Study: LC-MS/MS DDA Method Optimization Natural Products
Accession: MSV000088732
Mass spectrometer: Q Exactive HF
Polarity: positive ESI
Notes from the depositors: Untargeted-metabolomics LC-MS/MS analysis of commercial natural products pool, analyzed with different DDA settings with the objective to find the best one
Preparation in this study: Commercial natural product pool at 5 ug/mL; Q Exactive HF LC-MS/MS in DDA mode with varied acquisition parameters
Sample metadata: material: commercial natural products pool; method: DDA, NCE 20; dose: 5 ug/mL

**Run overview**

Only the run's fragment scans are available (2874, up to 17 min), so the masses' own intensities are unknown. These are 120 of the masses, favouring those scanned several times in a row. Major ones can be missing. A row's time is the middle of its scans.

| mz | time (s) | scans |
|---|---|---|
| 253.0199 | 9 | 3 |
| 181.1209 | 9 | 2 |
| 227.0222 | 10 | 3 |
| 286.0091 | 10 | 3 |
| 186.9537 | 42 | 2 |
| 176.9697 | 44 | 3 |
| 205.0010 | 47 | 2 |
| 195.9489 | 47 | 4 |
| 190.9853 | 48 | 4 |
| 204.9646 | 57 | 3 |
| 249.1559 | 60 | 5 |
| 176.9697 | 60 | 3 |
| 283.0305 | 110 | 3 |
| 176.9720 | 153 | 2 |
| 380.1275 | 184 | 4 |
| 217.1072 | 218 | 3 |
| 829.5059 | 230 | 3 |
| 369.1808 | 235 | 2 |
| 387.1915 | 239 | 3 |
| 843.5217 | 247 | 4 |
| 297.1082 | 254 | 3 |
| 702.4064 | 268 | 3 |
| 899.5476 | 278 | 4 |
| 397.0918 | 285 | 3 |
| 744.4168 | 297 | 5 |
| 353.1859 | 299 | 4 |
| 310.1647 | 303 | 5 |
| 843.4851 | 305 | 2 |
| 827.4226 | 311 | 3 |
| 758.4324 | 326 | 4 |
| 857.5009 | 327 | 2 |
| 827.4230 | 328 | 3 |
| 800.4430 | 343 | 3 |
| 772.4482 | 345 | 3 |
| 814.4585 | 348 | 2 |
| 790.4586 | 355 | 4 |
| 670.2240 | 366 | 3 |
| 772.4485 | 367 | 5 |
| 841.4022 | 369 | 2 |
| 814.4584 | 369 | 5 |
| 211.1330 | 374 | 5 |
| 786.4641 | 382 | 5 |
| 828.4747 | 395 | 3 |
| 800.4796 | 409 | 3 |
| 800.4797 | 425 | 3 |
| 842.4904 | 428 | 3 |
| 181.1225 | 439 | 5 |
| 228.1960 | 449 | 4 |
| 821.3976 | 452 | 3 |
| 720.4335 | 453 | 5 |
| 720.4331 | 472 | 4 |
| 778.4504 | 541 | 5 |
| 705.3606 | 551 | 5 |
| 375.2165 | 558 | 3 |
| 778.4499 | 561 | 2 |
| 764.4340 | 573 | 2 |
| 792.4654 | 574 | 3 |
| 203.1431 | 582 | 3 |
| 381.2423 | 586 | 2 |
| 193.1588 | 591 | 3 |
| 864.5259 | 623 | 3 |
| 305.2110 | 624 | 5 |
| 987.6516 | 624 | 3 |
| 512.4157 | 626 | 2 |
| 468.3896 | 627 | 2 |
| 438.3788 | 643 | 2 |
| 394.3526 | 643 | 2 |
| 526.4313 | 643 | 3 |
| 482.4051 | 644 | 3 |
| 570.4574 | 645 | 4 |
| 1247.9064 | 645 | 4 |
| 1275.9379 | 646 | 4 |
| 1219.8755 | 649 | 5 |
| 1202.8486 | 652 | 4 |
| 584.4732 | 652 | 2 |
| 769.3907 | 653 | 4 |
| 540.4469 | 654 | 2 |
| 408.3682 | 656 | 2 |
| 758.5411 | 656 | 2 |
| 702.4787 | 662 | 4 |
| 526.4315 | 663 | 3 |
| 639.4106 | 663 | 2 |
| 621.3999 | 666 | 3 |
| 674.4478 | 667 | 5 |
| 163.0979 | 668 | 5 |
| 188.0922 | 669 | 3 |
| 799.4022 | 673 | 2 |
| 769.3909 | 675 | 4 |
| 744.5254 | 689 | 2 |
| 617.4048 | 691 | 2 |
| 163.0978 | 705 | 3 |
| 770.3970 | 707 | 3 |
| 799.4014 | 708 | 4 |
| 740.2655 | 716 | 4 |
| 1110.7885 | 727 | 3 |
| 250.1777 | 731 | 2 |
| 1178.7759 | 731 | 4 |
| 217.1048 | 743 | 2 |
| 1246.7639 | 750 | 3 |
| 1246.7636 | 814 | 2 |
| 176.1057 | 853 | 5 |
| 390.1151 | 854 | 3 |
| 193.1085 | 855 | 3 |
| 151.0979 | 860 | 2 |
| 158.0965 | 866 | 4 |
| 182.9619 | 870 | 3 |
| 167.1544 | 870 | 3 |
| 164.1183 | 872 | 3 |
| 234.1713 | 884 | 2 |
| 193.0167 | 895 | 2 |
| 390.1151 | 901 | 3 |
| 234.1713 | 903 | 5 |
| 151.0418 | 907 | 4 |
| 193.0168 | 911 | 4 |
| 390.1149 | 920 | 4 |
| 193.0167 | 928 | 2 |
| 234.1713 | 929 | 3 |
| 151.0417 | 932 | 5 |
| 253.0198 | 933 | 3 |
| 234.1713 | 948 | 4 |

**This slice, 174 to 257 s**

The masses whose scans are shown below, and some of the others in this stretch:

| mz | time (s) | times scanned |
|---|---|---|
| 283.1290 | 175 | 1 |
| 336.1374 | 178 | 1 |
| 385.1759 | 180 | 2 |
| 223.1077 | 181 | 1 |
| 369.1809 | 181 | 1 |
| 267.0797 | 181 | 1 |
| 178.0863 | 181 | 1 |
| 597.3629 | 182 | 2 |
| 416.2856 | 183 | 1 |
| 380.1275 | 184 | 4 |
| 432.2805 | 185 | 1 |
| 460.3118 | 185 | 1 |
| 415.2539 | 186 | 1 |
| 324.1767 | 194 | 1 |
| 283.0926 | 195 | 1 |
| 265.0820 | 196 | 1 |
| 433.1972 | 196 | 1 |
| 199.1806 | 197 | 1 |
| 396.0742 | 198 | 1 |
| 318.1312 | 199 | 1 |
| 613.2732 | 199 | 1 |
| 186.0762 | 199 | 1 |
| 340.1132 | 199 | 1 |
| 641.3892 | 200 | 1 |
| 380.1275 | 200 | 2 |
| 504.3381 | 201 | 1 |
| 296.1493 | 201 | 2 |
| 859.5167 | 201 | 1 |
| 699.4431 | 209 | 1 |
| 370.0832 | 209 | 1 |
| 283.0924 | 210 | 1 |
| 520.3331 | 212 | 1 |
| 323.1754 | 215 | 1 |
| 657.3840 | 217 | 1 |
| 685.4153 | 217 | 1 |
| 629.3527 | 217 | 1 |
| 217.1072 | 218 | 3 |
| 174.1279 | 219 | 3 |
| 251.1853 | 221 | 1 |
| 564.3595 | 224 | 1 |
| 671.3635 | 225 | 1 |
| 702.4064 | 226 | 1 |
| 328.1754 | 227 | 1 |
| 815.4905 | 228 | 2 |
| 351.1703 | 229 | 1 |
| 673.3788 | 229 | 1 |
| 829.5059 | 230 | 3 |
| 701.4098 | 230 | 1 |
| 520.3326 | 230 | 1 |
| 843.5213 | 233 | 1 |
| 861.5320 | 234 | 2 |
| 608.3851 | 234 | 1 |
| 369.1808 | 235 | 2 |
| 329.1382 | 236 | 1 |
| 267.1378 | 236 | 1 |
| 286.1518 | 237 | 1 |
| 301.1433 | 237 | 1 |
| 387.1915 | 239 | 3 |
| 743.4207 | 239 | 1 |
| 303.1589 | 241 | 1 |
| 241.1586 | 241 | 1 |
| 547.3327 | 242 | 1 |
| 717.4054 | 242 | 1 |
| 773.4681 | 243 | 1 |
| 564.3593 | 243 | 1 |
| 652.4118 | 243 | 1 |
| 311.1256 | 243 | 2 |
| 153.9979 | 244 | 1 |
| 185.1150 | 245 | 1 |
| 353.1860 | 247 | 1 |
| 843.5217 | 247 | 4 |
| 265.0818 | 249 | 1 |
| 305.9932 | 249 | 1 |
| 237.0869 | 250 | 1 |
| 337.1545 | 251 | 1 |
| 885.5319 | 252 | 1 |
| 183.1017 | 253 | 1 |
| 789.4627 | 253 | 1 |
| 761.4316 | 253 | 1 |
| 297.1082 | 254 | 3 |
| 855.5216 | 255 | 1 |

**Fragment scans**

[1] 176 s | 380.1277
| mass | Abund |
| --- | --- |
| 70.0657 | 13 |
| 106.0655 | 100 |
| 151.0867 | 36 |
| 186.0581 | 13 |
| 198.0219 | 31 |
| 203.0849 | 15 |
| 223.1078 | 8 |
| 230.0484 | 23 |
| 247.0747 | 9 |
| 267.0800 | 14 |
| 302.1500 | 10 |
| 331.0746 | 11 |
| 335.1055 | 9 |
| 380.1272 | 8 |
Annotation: C17H22N3O5S+; most likely C17H21N3O5S as [M+H]+. No structure assigned. Class: Carboxylic acids and derivatives.

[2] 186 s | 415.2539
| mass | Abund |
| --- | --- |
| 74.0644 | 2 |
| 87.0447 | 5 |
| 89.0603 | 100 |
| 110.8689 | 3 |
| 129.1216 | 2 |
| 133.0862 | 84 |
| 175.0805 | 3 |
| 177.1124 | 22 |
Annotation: Nonaethylene glycol, OCCOCCOCCOCCOCCOCCOCCOCCOCCO; C18H38O10, [M+H]+. No standard was run. Class: Organooxygen compounds.
Ranked candidates for C18H38O10 [M+H]+: 92% Nonaethylene glycol, OCCOCCOCCOCCOCCOCCOCCOCCOCCO; 8% something else

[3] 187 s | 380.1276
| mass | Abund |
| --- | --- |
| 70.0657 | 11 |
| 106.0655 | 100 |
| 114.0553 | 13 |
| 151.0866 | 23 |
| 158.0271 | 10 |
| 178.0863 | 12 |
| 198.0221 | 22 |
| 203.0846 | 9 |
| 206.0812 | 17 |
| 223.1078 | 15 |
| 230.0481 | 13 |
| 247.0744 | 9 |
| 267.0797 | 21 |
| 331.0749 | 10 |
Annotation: C17H22N3O5S+; most likely C17H21N3O5S as [M+H]+. No structure assigned. Class: Carboxylic acids and derivatives.

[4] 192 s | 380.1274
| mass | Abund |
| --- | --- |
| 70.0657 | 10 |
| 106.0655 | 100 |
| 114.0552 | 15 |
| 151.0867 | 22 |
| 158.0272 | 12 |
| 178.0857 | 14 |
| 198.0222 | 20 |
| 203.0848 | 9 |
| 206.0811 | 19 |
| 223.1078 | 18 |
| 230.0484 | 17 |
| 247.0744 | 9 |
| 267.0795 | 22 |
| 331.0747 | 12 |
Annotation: C17H22N3O5S+; most likely C17H21N3O5S as [M+H]+. No structure assigned. Class: Carboxylic acids and derivatives.

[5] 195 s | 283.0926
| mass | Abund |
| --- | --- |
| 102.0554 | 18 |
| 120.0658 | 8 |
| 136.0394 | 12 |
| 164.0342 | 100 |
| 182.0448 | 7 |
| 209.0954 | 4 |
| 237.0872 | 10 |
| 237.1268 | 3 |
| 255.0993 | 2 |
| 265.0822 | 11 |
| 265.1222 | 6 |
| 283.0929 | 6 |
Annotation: Assigned ions: 164.0342 C8H6NO3+, 102.0554 C4H8NO2+. Tentatively N-(3-formamido-2-hydroxybenzoyl)-l-threonine, CC(O)C(NC(=O)c1cccc(NC=O)c1O)C(=O)O or a related isomer (C12H14N2O6, [M+H]+). Class: Benzene and substituted derivatives.
Ranked candidates for C12H14N2O6 [M+H]+: 29% N-(3-formamido-2-hydroxybenzoyl)-l-threonine, CC(O)C(NC(=O)c1cccc(NC=O)c1O)C(=O)O; 11% COC(=O)C(CO)NC(=O)c1cccc(NC=O)c1O; 4% CC(OC(=O)c1cccc(NC=O)c1O)C(N)C(=O)O (in silico); 56% something else

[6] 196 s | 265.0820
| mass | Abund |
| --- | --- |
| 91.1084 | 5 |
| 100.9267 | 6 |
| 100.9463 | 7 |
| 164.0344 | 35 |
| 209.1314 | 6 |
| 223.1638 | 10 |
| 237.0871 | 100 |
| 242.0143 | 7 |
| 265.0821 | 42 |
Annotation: Comes out with scan 5, and together they fit one molecule, C12H14N2O6, as [M+H]+ there and [M+H-H2O]+ here. That would make the ion C12H13N2O5+.

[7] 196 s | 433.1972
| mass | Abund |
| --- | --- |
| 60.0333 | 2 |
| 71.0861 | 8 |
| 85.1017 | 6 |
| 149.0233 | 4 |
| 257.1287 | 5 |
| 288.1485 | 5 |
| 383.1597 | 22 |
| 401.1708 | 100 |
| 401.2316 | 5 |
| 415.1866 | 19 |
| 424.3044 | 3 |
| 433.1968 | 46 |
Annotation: Ion formula probably C22H29N2O7+.
Ranked candidates for C22H28N2O7 [M+H]+: 12% COC12CCC(NC(CC(=O)O)C(=O)O)C3Oc4c(O)ccc5c4C31CCN(C)C2C5; 5% COC(=O)C1C(CO)C2Cn3c(ccc(C=CC(=O)O)c3=O)C1N2CC1CCOCC1 (in silico); 83% something else

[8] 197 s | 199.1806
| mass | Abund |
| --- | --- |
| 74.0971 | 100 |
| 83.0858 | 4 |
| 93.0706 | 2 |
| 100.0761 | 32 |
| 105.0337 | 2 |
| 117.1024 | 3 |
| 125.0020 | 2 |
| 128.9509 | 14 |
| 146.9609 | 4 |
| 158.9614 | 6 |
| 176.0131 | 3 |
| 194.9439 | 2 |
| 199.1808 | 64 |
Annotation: Peaks explained: 100.0761 C5H10NO+, 83.0858 C6H11+, 74.0971 C4H12N+. C11H23N2O+; most likely C11H22N2O as [M+H]+. No structure assigned. Class: Organic carbonic acids and derivatives.
Ranked candidates for C11H22N2O [M+H]+: 15% 3-cyclohexyl-1,1-diethylurea, CCN(CC)C(=O)NC1CCCCC1; 85% something else

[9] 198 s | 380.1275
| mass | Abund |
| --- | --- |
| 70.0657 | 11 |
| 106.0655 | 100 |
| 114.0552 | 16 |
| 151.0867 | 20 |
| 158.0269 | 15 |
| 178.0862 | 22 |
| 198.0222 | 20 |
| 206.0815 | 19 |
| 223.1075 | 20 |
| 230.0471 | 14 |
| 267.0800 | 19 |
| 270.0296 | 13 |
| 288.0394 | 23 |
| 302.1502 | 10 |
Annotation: Assigned ions: 178.0862 C10H12NO2+, 106.0655 C7H8N+. C17H22N3O5S+; most likely C17H21N3O5S as [M+H]+. No structure assigned. Class: Carboxylic acids and derivatives.

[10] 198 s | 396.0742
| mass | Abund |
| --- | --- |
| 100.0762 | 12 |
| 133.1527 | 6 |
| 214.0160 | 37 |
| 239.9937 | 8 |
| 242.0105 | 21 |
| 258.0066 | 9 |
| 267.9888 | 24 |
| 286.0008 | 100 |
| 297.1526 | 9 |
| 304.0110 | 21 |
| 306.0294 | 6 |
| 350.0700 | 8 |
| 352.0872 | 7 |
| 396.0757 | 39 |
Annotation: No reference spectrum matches. Tentative formulas, best first: C19H15N3O5P+, score 0.10. Fragments with one fitting formula: 100.0762 C5H10NO+.

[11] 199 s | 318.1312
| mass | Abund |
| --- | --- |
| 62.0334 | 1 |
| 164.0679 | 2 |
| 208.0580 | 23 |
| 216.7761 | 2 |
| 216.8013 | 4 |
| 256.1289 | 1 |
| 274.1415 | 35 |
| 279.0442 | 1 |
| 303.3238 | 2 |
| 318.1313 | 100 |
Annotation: [M+Na]+ of C15H21NO5; best candidate, uncertain: CC12OC(=O)C1(C(O)C1C=CCCC1)NC(=O)C2CCO.
Ranked candidates for C15H21NO5 [M+Na]+: 65% CC12OC(=O)C1(C(O)C1C=CCCC1)NC(=O)C2CCO; 5% CC12OCCC1C(=O)NC2(C(=O)O)C(O)C1C=CCCC1; 30% something else

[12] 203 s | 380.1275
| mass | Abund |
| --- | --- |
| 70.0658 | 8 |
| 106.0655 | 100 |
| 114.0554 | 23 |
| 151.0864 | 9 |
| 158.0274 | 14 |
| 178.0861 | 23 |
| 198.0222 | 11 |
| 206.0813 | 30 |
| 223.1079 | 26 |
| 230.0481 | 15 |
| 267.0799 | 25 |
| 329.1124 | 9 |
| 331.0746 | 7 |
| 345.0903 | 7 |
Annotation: C17H22N3O5S+; most likely C17H21N3O5S as [M+H]+. No structure assigned. Class: Carboxylic acids and derivatives.

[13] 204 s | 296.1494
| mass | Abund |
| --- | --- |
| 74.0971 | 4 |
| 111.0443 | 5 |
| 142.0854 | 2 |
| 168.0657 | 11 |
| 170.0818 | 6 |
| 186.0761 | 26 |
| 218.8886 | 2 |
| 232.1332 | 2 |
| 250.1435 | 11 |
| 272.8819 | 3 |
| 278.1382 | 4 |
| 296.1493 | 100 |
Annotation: Elutes with scan 11, and the two masses fit one molecule, C15H21NO5, as [M+Na]+ there and [M+H]+ here. The ion is then C15H22NO5+.
Ranked candidates for C15H21NO5 [M+H]+: 18% CC12OC(=O)C1(C(O)C1C=CCCC1)NC(=O)C2CCO; 7% CC12OCCC1C(=O)NC2(C(=O)O)C(O)C1C=CCCC1; 75% something else

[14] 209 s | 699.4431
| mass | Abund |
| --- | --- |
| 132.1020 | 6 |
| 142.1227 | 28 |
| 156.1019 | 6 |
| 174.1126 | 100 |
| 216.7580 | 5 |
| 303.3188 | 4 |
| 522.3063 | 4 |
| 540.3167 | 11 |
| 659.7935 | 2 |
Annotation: [M+H]+ of C36H62N2O11; best candidate, uncertain: COC1C(O)CC(=O)OC(C)CC=CC=CC(OC2CCC(N(C)C)C(C)O2)C(C)CC(CC=O)C1OC1OC(C)C(O)C(N(C)C)C1O. Class: Organooxygen compounds.
Ranked candidates for C36H62N2O11 [M+H]+: 54% COC1C(O)CC(=O)OC(C)CC=CC=CC(OC2CCC(N(C)C)C(C)O2)C(C)CC(CC=O)C1OC1OC(C)C(O)C(N(C)C)C1O; 46% something else

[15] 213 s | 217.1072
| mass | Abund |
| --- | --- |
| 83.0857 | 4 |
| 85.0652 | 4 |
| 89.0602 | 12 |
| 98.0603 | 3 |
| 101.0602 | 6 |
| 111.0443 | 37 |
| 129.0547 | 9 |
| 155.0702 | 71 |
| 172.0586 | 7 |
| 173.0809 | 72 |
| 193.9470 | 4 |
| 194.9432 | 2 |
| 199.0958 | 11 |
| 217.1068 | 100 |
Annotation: C10H17O5+; most likely C10H16O5 as [M+H]+. No structure assigned.
Ranked candidates: 29% Lactone G (AA-DEG), O=C1CCCCC(=O)OCCOCCO1 as [M+H]+; 5% bis(2-hydroxyethyl) hexanedioate, O=C(CCCCC(=O)OCCO)OCCO as [M+H-H2O]+; 66% something else

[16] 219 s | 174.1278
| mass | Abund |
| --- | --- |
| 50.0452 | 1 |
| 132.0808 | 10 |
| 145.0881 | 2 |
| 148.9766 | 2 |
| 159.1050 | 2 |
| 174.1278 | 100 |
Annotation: C12H16N+; most likely C12H15N as [M+H]+. No structure assigned.
Ranked candidates for C12H15N [M+H]+: 41% 2,2,4-Trimethyl-1,2-dihydroquinoline, CC1=CC(C)(C)Nc2ccccc21; 59% something else

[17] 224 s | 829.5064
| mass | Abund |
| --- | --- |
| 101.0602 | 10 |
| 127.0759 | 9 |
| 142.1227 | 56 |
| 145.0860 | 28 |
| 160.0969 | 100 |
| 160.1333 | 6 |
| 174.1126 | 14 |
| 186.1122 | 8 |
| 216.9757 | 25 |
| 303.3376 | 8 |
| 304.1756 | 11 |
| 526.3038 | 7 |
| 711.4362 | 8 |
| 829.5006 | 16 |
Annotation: C42H73N2O14+; most likely C42H72N2O14 as [M+H]+. No structure assigned. Class: Organooxygen compounds.
Ranked candidates for C42H72N2O14 [M+H]+: 19% CNC1C(O)C(OC2C(CC=O)CC(C)C(OC3CCC(N(C)C)C(C)O3)C=CC=CCC(C)OC(=O)CC(O)C2OC)OC(C)C1OC1CC(C)(O)C(O)C(C)O1 (in silico); 81% something else

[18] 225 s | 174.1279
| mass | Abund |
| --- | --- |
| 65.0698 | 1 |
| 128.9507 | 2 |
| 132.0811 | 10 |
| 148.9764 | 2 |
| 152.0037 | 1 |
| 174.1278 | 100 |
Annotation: C12H16N+; most likely C12H15N as [M+H]+. No structure assigned.

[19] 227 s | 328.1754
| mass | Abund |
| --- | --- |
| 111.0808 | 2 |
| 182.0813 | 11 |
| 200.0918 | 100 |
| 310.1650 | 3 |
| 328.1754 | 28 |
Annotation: C16H26NO6+; most likely C16H25NO6 as [M+H]+. No structure assigned.
Ranked candidates for C16H25NO6 [M+H]+: 48% COC(=O)C1(C(O)C2C=CCCC2)NC(=O)C(CCO)C1(C)O; 52% something else

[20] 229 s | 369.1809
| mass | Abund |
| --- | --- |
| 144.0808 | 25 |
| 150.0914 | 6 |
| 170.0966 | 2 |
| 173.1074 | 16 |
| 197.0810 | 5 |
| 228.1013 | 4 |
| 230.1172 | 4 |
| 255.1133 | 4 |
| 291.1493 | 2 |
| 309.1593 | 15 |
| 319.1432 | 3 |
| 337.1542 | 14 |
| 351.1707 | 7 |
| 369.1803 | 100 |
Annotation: The ion is C21H25N2O4+.

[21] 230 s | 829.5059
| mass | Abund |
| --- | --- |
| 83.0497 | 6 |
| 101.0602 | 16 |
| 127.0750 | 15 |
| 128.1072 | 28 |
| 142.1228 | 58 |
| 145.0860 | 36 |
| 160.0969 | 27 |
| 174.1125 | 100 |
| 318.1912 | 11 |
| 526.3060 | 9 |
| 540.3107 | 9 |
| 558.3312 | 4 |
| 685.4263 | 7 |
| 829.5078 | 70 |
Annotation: C42H73N2O14+; most likely C42H72N2O14 as [M+H]+. No structure assigned. Class: Organooxygen compounds.
Ranked candidates for C42H72N2O14 [M+H]+: 11% CNC1CCC(OC2C=CC=CCC(C)OC(=O)CC(O)C(OC)C(OC3OC(C)C(OC4CC(C)(O)C(O)C(C)O4)C(N(C)C)C3O)C(CC=O)CC2C)OC1C (in silico); 89% something else

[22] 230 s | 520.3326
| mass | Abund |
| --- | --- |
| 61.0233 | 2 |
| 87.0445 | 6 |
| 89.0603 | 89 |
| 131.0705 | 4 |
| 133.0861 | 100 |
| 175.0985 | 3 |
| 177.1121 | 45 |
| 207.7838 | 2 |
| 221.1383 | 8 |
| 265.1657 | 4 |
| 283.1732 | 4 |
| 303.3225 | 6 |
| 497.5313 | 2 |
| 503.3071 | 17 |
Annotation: Fragment formulas: 133.0861 C6H13O3+, 89.0603 C4H9O2+. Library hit: undecaethylene glycol; C22H46O12; [M+NH4]+; OCCOCCOCCOCCOCCOCCOCCOCCOCCOCCOCCO. Class: Organic oxygen compounds / Organooxygen compounds.

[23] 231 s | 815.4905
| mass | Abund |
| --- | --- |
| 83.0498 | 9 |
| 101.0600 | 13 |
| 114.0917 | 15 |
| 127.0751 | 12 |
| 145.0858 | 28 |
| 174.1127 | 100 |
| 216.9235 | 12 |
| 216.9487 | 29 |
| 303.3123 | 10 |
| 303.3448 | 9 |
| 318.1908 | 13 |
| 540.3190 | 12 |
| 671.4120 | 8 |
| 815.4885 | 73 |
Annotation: Fragments: 174.1127 C8H16NO3+, 145.0858 C7H13O3+. C41H71N2O14+; most likely C41H70N2O14 as [M+H]+. No structure assigned. Class: Organooxygen compounds.
Ranked candidates for C41H70N2O14 [M+H]+: 51% COC1C(O)CC(=O)OC(C)CC=CC=CC(OC2CCC(N)C(C)O2)C(C)CC(CC=O)C1OC1OC(C)C(OC2CC(C)(O)C(O)C(C)O2)C(N(C)C)C1O; 49% something else

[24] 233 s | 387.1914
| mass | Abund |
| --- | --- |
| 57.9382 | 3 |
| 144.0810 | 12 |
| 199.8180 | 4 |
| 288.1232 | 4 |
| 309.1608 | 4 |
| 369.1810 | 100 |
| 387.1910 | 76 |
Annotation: Fragment formulas: 369.1810 C21H25N2O4+, 144.0810 C10H10N+. C21H27N2O5+; most likely C21H26N2O5 as [M+H]+. No structure assigned.

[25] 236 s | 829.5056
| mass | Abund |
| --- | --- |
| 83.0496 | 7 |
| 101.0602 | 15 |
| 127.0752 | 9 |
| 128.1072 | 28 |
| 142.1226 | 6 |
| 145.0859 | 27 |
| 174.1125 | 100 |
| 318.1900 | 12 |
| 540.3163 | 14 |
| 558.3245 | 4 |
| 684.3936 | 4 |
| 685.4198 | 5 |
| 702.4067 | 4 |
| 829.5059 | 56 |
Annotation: C42H73N2O14+; most likely C42H72N2O14 as [M+H]+. No structure assigned. Class: Organooxygen compounds.
Ranked candidates for C42H72N2O14 [M+H]+: 11% CNC1CCC(OC2C=CC=CCC(C)OC(=O)CC(O)C(OC)C(OC3OC(C)C(OC4CC(C)(O)C(O)C(C)O4)C(N(C)C)C3O)C(CC=O)CC2C)OC1C (in silico); 89% something else

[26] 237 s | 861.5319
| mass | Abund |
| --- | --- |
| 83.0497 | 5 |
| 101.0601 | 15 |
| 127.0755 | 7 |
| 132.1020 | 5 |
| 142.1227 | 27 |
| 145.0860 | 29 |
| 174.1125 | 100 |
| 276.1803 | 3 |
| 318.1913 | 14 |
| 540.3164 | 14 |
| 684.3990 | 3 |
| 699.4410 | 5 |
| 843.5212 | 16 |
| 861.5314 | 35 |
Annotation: C43H77N2O15+; most likely C43H76N2O15 as [M+H]+. No structure assigned.
Ranked candidates for C43H76N2O15 [M+H]+: 10% COC(C(O)CC(=O)O)C(OC1OC(C)C(OC2CC(C)(O)C(O)C(C)O2)C(N(C)C)C1O)C(CC=O)CC(C)C(C=CC=CCC(C)O)OC1CCC(N(C)C)C(C)O1 (in silico); 3% COC1C(O)CC(=O)OC(C)CC=CC=CC(OC2CCC(N(C)C)C(C)O2)C(C)CC(C(O)CO)C1OC1OC(C)C(OC2CC(C)(O)C(O)C(C)O2)C(N(C)C)C1O (in silico); 87% something else

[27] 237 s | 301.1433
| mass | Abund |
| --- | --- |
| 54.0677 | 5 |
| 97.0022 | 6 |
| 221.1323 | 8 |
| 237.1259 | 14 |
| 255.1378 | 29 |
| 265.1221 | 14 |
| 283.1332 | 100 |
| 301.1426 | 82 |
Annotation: The ion is C18H21O4+.

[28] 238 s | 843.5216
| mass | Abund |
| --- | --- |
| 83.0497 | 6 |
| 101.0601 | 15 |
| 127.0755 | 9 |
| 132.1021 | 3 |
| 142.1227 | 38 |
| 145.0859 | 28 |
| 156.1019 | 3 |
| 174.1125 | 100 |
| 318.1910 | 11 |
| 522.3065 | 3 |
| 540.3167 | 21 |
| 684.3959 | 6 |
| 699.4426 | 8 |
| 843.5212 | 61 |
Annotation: [M+H]+ of Spiramycin (C43H74N2O14); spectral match. COC1C(O)CC(=O)OC(C)CC=CC=CC(OC2CCC(N(C)C)C(C)O2)C(C)CC(CC=O)C1OC1OC(C)C(OC2CC(C)(O)C(O)C(C)O2)C(N(C)C)C1O. Compound class: Organic oxygen compounds / Organooxygen compounds.

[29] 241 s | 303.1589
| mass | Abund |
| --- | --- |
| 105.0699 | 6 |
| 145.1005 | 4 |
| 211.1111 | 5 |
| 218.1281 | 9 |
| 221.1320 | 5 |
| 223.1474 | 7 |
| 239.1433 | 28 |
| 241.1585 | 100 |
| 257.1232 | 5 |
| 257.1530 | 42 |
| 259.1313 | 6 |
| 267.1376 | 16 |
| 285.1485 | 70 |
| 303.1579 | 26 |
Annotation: Assigned ions: 285.1485 C18H21O3+, 241.1585 C17H21O+. The ion is C18H23O4+.

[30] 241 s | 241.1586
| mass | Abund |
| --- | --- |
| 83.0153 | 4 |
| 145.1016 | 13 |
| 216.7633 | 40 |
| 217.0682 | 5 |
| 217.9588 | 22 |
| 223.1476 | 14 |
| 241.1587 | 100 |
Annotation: The ion is C17H21O+. A better scan would help confirm this.

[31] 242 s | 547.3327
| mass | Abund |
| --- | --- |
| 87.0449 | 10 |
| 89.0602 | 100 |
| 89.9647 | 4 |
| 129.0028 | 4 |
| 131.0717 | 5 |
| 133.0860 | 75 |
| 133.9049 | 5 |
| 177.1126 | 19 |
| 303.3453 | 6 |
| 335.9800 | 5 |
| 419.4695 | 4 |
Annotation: [M+H]+ of C24H50O13, probably dodecaethylene glycol, OCCOCCOCCOCCOCCOCCOCCOCCOCCOCCOCCOCCO. Class: Organooxygen compounds.
Ranked candidates for C24H50O13 [M+H]+: 83% dodecaethylene glycol, OCCOCCOCCOCCOCCOCCOCCOCCOCCOCCOCCOCCO; 17% something else

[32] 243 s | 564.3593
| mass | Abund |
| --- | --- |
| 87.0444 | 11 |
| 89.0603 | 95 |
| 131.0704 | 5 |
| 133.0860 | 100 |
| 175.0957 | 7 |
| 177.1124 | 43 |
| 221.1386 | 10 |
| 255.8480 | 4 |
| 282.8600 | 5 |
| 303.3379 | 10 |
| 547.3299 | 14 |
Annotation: Appears at about the same time as scan 31, and together they fit one molecule, C24H50O13, as [M+H]+ there and [M+NH4]+ here. dodecaethylene glycol, OCCOCCOCCOCCOCCOCCOCCOCCOCCOCCOCCOCCO; C24H50O13, [M+NH4]+. No standard was run. Class: Organooxygen compounds.
Ranked candidates for C24H50O13 [M+NH4]+: 97% dodecaethylene glycol, OCCOCCOCCOCCOCCOCCOCCOCCOCCOCCOCCOCCO; 3% something else

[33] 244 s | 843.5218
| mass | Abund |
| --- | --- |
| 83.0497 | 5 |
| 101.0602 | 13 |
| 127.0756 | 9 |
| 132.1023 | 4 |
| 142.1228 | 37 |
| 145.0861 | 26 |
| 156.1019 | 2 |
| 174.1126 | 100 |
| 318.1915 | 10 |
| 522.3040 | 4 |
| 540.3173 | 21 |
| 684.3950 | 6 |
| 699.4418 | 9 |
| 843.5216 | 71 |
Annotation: Spiramycin, C43H74N2O14, [M+H]+, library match (level 2). SMILES COC1C(O)CC(=O)OC(C)CC=CC=CC(OC2CCC(N(C)C)C(C)O2)C(C)CC(CC=O)C1OC1OC(C)C(OC2CC(C)(O)C(O)C(C)O2)C(N(C)C)C1O. (Organooxygen compounds)

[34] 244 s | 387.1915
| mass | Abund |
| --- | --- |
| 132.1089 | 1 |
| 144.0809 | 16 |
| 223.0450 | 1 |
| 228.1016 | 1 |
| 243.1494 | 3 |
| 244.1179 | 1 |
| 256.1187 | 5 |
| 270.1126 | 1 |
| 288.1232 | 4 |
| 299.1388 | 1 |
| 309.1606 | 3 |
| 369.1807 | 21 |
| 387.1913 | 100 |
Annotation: C21H27N2O5+; most likely C21H26N2O5 as [M+H]+. No structure assigned.

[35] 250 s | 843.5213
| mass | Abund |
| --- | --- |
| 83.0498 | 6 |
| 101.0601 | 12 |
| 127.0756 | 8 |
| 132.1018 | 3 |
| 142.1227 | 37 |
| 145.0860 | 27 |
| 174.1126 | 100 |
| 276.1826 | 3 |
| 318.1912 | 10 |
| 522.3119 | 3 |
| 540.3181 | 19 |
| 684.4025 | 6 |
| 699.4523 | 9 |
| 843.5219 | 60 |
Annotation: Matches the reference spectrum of Spiramycin. Formula C43H74N2O14, ion [M+H]+, structure COC1C(O)CC(=O)OC(C)CC=CC=CC(OC2CCC(N(C)C)C(C)O2)C(C)CC(CC=O)C1OC1OC(C)C(OC2CC(C)(O)C(O)C(C)O2)C(N(C)C)C1O. Class: Organic oxygen compounds / Organooxygen compounds.

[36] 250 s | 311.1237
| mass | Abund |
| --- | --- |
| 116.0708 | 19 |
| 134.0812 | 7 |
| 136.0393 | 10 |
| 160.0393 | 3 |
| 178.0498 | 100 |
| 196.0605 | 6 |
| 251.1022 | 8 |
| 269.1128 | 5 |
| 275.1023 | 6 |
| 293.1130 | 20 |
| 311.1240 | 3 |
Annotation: Fragments: 293.1130 C14H17N2O5+, 178.0498 C9H8NO3+, 116.0708 C5H10NO2+. C14H19N2O6+; most likely C14H18N2O6 as [M+H]+. No structure assigned.
Ranked candidates for C14H18N2O6 [M+H]+: 14% COC(=O)C(NC(=O)c1cccc(NC(C)=O)c1O)C(C)O (in silico); 86% something else

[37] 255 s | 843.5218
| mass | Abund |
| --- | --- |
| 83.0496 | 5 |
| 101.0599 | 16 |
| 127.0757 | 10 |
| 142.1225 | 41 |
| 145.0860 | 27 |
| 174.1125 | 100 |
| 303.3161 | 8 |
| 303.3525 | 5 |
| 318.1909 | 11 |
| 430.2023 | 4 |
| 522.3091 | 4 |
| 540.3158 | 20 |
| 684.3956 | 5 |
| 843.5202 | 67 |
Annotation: Fragment formulas: 174.1125 C8H16NO3+, 142.1225 C8H16NO+. Neutral formula C43H74N2O14 ([M+H]+); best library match Spiramycin, SMILES COC1C(O)CC(=O)OC(C)CC=CC=CC(OC2CCC(N(C)C)C(C)O2)C(C)CC(CC=O)C1OC1OC(C)C(OC2CC(C)(O)C(O)C(C)O2)C(N(C)C)C1O. Belongs to Organic oxygen compounds > Organooxygen compounds.

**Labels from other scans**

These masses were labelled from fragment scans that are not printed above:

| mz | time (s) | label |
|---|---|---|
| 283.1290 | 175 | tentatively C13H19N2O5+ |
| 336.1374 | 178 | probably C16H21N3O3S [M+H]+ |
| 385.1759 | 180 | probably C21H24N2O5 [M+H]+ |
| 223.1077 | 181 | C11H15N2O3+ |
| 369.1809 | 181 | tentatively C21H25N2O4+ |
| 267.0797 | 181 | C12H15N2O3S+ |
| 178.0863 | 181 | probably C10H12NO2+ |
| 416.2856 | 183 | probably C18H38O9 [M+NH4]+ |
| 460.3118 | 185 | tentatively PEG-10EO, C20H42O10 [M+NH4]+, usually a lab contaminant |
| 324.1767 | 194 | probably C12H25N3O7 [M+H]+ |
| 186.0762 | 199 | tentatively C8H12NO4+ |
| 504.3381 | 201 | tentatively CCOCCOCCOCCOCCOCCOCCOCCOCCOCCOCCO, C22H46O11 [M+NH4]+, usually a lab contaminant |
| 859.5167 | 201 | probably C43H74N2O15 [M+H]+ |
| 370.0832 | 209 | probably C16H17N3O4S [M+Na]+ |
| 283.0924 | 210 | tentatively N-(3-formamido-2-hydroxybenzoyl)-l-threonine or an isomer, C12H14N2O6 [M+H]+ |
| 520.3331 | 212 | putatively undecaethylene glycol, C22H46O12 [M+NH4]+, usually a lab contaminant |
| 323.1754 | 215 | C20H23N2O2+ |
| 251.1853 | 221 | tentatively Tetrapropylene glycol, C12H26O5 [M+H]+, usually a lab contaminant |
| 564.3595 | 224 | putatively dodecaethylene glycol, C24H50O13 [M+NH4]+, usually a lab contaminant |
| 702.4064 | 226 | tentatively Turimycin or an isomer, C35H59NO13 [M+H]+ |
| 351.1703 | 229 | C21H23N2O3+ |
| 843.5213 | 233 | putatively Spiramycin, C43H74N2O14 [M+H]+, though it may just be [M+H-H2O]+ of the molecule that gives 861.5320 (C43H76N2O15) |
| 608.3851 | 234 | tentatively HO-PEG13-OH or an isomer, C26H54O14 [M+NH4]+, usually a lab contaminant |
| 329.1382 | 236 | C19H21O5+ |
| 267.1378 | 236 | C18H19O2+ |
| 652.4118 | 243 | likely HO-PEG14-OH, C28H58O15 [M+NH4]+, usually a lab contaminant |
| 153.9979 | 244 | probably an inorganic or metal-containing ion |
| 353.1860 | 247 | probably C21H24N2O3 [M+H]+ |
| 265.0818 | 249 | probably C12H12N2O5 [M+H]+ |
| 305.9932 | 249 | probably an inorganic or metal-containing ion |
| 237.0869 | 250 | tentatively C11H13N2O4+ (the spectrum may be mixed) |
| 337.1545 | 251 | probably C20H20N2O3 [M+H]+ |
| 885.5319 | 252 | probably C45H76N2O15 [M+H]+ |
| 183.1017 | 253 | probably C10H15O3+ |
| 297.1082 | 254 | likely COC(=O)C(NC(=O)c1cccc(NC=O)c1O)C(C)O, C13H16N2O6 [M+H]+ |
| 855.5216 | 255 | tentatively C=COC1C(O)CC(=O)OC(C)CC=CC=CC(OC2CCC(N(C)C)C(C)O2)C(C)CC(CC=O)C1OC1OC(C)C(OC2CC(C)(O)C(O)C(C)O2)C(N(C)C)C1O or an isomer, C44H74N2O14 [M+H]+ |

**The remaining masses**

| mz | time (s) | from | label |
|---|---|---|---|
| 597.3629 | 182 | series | probably a PEG-type polymer or detergent, in a series with steps of C2H4O |
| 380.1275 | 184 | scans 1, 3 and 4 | probably C17H21N3O5S [M+H]+ |
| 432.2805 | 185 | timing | probably [M+NH4]+ of the molecule that gives 415.2539 (Nonaethylene glycol), usually a lab contaminant |
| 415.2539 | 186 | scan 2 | Nonaethylene glycol, C18H38O10 [M+H]+, usually a lab contaminant |
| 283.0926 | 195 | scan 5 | tentatively N-(3-formamido-2-hydroxybenzoyl)-l-threonine or an isomer, C12H14N2O6 [M+H]+ |
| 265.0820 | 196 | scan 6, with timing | probably [M+H-H2O]+ of the molecule that gives 283.0926 (tentatively N-(3-formamido-2-hydroxybenzoyl)-l-threonine or an isomer) |
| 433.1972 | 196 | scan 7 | tentatively C22H29N2O7+ |
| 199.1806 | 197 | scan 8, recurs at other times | probably C11H22N2O [M+H]+ (perhaps background, or a peak's tail) |
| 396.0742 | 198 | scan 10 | no label |
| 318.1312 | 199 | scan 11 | tentatively CC12OC(=O)C1(C(O)C1C=CCCC1)NC(=O)C2CCO, C15H21NO5 [M+Na]+ |
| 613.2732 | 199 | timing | probably [2M+Na]+ of the molecule that gives 318.1312 (tentatively CC12OC(=O)C1(C(O)C1C=CCCC1)NC(=O)C2CCO) |
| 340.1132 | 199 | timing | probably [M+2Na-H]+ of the molecule that gives 318.1312 (tentatively CC12OC(=O)C1(C(O)C1C=CCCC1)NC(=O)C2CCO) |
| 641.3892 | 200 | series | probably a PEG-type polymer or detergent, in a series with steps of C2H4O |
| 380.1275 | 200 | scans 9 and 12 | probably C17H21N3O5S [M+H]+ |
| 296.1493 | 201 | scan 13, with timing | probably [M+H]+ of the molecule that gives 318.1312 (tentatively CC12OC(=O)C1(C(O)C1C=CCCC1)NC(=O)C2CCO) |
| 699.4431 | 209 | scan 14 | tentatively COC1C(O)CC(=O)OC(C)CC=CC=CC(OC2CCC(N(C)C)C(C)O2)C(C)CC(CC=O)C1OC1OC(C)C(O)C(N(C)C)C1O, C36H62N2O11 [M+H]+ |
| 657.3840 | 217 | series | probably a PEG-type polymer or detergent, in a series with steps of C2H4O |
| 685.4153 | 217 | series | probably a PEG-type polymer or detergent, in a series with steps of C2H4O |
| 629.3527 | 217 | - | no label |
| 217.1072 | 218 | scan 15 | probably C10H16O5 [M+H]+ |
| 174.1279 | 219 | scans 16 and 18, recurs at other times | probably C12H15N [M+H]+ (perhaps background, or a peak's tail) |
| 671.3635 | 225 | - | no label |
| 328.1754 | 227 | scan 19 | probably C16H25NO6 [M+H]+ |
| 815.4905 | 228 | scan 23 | probably C41H70N2O14 [M+H]+ |
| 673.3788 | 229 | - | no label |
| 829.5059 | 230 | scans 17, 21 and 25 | probably C42H72N2O14 [M+H]+ |
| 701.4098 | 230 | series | probably a PEG-type polymer or detergent, in a series with steps of C2H4O |
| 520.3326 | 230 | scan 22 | putatively undecaethylene glycol, C22H46O12 [M+NH4]+, usually a lab contaminant |
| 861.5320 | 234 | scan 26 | probably C43H76N2O15 [M+H]+ |
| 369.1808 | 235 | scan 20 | C21H25N2O4+ |
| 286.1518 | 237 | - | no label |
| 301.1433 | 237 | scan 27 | C18H21O4+ |
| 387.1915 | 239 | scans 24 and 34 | probably C21H26N2O5 [M+H]+ |
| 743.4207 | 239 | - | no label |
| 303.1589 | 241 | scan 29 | C18H23O4+ |
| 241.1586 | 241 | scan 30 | probably C17H21O+ |
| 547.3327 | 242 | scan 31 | likely dodecaethylene glycol, C24H50O13 [M+H]+, usually a lab contaminant |
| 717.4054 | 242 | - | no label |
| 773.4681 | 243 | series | probably a PEG-type polymer or detergent, in a series with steps of C2H4O |
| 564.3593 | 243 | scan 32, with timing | probably [M+NH4]+ of the molecule that gives 547.3327 (likely dodecaethylene glycol), usually a lab contaminant |
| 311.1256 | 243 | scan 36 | probably C14H18N2O6 [M+H]+ |
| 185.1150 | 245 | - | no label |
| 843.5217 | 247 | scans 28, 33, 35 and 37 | putatively Spiramycin, C43H74N2O14 [M+H]+ |
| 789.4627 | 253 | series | probably a PEG-type polymer or detergent, in a series with steps of C2H4O |
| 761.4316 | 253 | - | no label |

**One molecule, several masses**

- At 186 s, 2 masses probably come from one molecule, Nonaethylene glycol (C18H38O10), usually a lab contaminant: 415.2539 [M+H]+ and 432.2805 [M+NH4]+.
- At 195 s, 2 masses probably come from one molecule, tentatively N-(3-formamido-2-hydroxybenzoyl)-l-threonine or an isomer (C12H14N2O6): 283.0926 [M+H]+ and 265.0820 [M+H-H2O]+.
- At 199 s, 4 masses probably come from one molecule, tentatively CC12OC(=O)C1(C(O)C1C=CCCC1)NC(=O)C2CCO (C15H21NO5): 318.1312 [M+Na]+, 296.1493 [M+H]+, 340.1132 [M+2Na-H]+ and 613.2732 [2M+Na]+.
- At 242 s, 2 masses probably come from one molecule, likely dodecaethylene glycol (C24H50O13), usually a lab contaminant: 547.3327 [M+H]+ and 564.3593 [M+NH4]+.